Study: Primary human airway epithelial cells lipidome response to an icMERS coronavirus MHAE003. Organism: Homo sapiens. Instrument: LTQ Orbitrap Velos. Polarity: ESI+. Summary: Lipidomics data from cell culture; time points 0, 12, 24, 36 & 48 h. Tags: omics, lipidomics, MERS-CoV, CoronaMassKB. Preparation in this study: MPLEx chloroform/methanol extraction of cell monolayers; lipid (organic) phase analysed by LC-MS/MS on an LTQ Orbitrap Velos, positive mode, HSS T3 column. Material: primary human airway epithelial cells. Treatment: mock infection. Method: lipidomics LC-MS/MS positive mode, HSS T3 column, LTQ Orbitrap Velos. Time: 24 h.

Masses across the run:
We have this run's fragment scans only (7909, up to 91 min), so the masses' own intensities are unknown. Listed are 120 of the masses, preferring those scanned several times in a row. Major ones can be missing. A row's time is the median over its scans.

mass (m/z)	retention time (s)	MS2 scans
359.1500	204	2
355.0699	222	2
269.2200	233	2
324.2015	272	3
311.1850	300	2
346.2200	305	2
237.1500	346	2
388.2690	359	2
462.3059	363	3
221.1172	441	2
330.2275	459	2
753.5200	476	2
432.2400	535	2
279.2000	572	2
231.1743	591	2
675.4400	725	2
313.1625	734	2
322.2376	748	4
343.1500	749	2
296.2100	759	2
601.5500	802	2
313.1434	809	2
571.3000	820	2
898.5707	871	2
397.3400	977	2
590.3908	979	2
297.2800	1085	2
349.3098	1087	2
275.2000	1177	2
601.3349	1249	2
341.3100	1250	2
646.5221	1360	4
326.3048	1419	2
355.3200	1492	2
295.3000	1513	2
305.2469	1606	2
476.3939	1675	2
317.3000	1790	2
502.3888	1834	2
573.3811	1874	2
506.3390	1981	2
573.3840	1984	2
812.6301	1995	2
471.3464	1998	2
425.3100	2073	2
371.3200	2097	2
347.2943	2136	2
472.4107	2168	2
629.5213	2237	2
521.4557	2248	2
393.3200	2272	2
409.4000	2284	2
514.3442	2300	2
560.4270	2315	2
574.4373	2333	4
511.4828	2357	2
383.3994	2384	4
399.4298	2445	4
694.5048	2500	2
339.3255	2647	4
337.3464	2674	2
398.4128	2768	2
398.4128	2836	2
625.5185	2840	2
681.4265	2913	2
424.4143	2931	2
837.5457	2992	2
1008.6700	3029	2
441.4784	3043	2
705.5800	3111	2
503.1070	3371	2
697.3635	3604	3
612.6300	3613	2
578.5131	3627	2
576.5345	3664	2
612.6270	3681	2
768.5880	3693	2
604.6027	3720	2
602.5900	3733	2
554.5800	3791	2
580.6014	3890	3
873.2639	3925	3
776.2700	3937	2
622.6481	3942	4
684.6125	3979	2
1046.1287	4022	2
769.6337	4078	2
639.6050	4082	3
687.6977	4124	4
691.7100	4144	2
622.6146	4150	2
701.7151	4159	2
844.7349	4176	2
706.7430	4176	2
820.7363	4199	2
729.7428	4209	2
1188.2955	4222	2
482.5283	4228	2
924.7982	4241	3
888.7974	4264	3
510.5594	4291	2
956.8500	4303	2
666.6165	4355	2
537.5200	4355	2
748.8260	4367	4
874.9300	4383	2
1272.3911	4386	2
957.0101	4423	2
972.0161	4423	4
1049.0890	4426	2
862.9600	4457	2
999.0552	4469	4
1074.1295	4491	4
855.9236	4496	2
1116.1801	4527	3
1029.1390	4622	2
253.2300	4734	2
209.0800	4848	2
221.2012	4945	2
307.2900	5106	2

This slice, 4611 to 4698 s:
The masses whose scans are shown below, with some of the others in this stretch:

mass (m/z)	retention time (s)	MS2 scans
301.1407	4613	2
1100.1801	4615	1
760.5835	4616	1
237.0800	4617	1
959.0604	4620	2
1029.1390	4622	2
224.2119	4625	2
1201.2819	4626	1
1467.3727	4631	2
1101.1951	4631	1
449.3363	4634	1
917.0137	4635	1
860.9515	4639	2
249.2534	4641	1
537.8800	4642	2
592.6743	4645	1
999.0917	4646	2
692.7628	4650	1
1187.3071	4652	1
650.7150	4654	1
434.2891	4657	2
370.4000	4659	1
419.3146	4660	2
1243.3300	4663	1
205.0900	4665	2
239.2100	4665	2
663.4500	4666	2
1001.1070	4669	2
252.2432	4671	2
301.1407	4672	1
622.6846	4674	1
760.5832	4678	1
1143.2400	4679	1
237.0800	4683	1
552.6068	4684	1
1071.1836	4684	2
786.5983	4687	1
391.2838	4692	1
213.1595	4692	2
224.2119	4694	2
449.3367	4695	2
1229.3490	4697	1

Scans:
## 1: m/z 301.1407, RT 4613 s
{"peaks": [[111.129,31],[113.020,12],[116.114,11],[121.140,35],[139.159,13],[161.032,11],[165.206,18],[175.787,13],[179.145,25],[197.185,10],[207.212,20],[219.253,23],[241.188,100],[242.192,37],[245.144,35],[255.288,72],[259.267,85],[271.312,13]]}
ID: Best ion formula, uncertain: C16H22NaO4+. A better scan would help confirm this.

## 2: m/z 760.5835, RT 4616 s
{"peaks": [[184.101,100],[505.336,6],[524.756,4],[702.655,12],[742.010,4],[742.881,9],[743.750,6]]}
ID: Best ion formula, uncertain: C42H83NO8P+. Likely class: Glycerophospholipids.

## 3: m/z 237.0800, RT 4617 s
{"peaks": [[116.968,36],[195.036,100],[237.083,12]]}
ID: Reads as inorganic or metal-containing ion.

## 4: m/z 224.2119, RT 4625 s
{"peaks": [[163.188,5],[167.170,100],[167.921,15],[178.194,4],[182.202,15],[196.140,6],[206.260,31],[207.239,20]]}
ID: Composition C13H26N3+; not identified further. A better scan would help confirm this. Some main peaks are unassigned, so the spectrum may be mixed.

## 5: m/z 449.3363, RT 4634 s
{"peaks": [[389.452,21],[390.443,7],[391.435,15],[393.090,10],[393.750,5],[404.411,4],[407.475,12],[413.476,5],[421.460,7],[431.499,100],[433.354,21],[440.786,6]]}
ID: Best ion formula, uncertain: C26H45N2O4+. A better scan would help confirm this. Some main peaks are unassigned, so the spectrum may be mixed.

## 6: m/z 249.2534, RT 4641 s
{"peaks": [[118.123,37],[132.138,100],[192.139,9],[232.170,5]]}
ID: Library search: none. Formula: undetermined. By mass alone: 132.138 C7H18NO+, 118.123 C6H16NO+.

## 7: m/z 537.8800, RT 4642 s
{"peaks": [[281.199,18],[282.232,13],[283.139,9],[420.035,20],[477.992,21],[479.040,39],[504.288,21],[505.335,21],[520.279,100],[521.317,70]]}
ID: Reads as inorganic or metal-containing ion. A better scan would help confirm this.

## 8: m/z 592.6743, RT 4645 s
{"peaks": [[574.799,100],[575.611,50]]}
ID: Best ion formula, uncertain: C41H86N+.

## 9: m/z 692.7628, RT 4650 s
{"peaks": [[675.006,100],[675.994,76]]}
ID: Reads as inorganic or metal-containing ion. A better scan would help confirm this.

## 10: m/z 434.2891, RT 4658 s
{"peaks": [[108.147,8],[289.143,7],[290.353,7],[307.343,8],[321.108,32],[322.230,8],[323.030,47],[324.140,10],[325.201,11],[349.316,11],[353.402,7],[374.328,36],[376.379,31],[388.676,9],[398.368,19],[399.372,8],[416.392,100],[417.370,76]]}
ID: Best ion formula, uncertain: C25H40NO5+. Some main peaks are unassigned, so the spectrum may be mixed.

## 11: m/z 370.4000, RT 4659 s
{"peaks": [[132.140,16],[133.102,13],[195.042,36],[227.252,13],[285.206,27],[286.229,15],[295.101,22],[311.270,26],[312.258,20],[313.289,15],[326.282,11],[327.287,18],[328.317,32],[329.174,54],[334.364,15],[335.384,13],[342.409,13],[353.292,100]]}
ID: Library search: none. Formula: undetermined. By mass alone: 133.102 C10H13+.

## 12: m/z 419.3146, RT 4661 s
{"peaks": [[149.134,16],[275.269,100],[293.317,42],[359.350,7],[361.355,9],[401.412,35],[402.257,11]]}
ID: Best ion formula, uncertain: C26H43O4+. Some main peaks are unassigned, so the spectrum may be mixed.

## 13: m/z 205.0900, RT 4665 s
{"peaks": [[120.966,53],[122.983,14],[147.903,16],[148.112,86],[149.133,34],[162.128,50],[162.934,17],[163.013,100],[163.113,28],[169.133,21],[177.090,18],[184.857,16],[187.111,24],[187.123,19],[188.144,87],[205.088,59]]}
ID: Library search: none. Formula: undetermined.

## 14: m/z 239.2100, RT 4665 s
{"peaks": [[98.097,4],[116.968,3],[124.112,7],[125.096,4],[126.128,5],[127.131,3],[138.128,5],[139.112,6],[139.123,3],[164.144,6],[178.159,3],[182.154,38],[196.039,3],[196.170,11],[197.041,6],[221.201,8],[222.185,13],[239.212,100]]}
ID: Ion C14H27N2O+, likely [M+H]+ of C14H26N2O; structure open.
Annotated peaks:
m/z 239.212 precursor
m/z 222.185 C14H24NO+ loss of NH3
m/z 221.201 C14H25N2+ loss of H2O
m/z 196.170 C12H22NO+ loss of C2H5N
m/z 182.154 C11H20NO+ loss of C3H7N
m/z 178.159 C12H20N+ loss of C2H7NO
m/z 164.144 C11H18N+ loss of C3H9NO
m/z 139.123 C8H15N2+
m/z 139.112 C9H15O+
m/z 138.128 C9H16N+
m/z 126.128 C8H16N+
m/z 125.096 C8H13O+
m/z 124.112 C8H14N+
m/z 98.097 C6H12N+

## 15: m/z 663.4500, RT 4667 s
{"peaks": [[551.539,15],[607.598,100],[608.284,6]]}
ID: Composition C42H64O4P+; not identified further. A better scan would help confirm this. Some main peaks are unassigned, so the spectrum may be mixed.

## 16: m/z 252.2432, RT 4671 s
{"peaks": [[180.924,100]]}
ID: Composition C15H30N3+; not identified further. A better scan would help confirm this. Some main peaks are unassigned, so the spectrum may be mixed.

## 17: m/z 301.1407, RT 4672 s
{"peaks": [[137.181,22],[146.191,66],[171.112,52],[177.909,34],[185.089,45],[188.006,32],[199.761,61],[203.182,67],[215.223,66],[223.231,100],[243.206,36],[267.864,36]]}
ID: Best ion formula, uncertain: C16H22NaO4+. Another ion of the same compound would help confirm this.

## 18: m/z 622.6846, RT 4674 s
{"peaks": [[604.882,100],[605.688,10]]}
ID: Best ion formula, uncertain: C42H88NO+. A better scan would help confirm this.

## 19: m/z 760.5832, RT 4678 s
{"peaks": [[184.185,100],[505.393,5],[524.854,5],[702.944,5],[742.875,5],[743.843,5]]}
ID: Composition C42H83NO8P+; not identified further. Some main peaks are unassigned, so the spectrum may be mixed.

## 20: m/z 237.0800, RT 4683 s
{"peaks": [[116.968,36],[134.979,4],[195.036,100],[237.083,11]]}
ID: Reads as inorganic or metal-containing ion.

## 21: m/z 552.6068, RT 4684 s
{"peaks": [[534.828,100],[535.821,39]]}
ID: Best ion formula, uncertain: C37H78NO+. A better scan would help confirm this.

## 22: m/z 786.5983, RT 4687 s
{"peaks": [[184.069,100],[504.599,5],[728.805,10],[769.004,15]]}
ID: Best ion formula, uncertain: C44H85NO8P+.

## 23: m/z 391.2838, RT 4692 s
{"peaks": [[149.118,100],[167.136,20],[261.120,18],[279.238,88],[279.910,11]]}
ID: Best ion formula, uncertain: C24H39O4+. Some main peaks are unassigned, so the spectrum may be mixed.

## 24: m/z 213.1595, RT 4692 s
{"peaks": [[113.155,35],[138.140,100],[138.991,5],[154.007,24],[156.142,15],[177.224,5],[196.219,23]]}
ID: Best ion formula, uncertain: C11H21N2O2+.

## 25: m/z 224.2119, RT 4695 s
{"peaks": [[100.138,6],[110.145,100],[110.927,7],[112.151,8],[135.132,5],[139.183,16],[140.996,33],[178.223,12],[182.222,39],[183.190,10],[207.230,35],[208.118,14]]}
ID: Composition C13H26N3+; not identified further. A better scan would help confirm this. Some main peaks are unassigned, so the spectrum may be mixed.

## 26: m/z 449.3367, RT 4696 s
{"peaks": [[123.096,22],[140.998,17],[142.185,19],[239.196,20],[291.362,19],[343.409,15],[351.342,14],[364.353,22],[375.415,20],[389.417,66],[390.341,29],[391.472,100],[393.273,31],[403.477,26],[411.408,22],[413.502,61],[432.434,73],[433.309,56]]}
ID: Best ion formula, uncertain: C26H45N2O4+. A better scan would help confirm this. Some main peaks are unassigned, so the spectrum may be mixed.

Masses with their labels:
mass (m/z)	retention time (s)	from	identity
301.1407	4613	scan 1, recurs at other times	tentatively C16H22NaO4+ (perhaps background, or a peak's tail)
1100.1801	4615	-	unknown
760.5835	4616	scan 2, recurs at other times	tentatively C42H83NO8P+ (perhaps background, or a peak's tail)
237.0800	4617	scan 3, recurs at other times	probably an inorganic or metal-containing ion (perhaps background, or a peak's tail)
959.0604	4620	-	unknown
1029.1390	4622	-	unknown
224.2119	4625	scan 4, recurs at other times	probably C13H26N3+ (the spectrum may be mixed) (perhaps background, or a peak's tail)
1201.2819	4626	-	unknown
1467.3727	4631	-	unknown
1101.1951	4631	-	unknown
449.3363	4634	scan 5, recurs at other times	tentatively C26H45N2O4+ (the spectrum may be mixed) (perhaps background, or a peak's tail)
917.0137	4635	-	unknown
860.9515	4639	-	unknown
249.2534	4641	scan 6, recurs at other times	unknown (perhaps background, or a peak's tail)
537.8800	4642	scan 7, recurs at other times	probably an inorganic or metal-containing ion (perhaps background, or a peak's tail)
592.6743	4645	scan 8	tentatively C41H86N+
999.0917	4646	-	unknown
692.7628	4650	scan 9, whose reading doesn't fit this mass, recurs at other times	unknown (perhaps background, or a peak's tail)
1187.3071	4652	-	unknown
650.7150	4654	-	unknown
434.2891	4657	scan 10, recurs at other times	tentatively C25H40NO5+ (the spectrum may be mixed) (perhaps background, or a peak's tail)
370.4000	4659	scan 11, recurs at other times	unknown (perhaps background, or a peak's tail)
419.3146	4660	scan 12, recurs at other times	tentatively C26H43O4+ (the spectrum may be mixed) (perhaps background, or a peak's tail)
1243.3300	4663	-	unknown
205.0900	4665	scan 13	unknown
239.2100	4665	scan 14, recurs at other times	probably C14H26N2O [M+H]+ (perhaps background, or a peak's tail)
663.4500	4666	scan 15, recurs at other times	probably C42H64O4P+ (the spectrum may be mixed) (perhaps background, or a peak's tail)
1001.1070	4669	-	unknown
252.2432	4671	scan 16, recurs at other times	probably C15H30N3+ (the spectrum may be mixed) (perhaps background, or a peak's tail)
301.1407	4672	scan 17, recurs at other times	tentatively C16H22NaO4+ (perhaps background, or a peak's tail)
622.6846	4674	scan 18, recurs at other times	tentatively C42H88NO+ (perhaps background, or a peak's tail)
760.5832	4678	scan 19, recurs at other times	probably C42H83NO8P+ (the spectrum may be mixed) (perhaps background, or a peak's tail)
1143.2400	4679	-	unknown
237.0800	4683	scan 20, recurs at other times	probably an inorganic or metal-containing ion (perhaps background, or a peak's tail)
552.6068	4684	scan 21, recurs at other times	tentatively C37H78NO+ (perhaps background, or a peak's tail)
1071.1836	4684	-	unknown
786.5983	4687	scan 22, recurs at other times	tentatively C44H85NO8P+ (perhaps background, or a peak's tail)
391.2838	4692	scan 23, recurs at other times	tentatively C24H39O4+ (the spectrum may be mixed) (perhaps background, or a peak's tail)
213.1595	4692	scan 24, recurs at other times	tentatively C11H21N2O2+ (perhaps background, or a peak's tail)
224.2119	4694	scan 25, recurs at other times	probably C13H26N3+ (the spectrum may be mixed) (perhaps background, or a peak's tail)
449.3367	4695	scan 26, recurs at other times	tentatively C26H45N2O4+ (the spectrum may be mixed) (perhaps background, or a peak's tail)
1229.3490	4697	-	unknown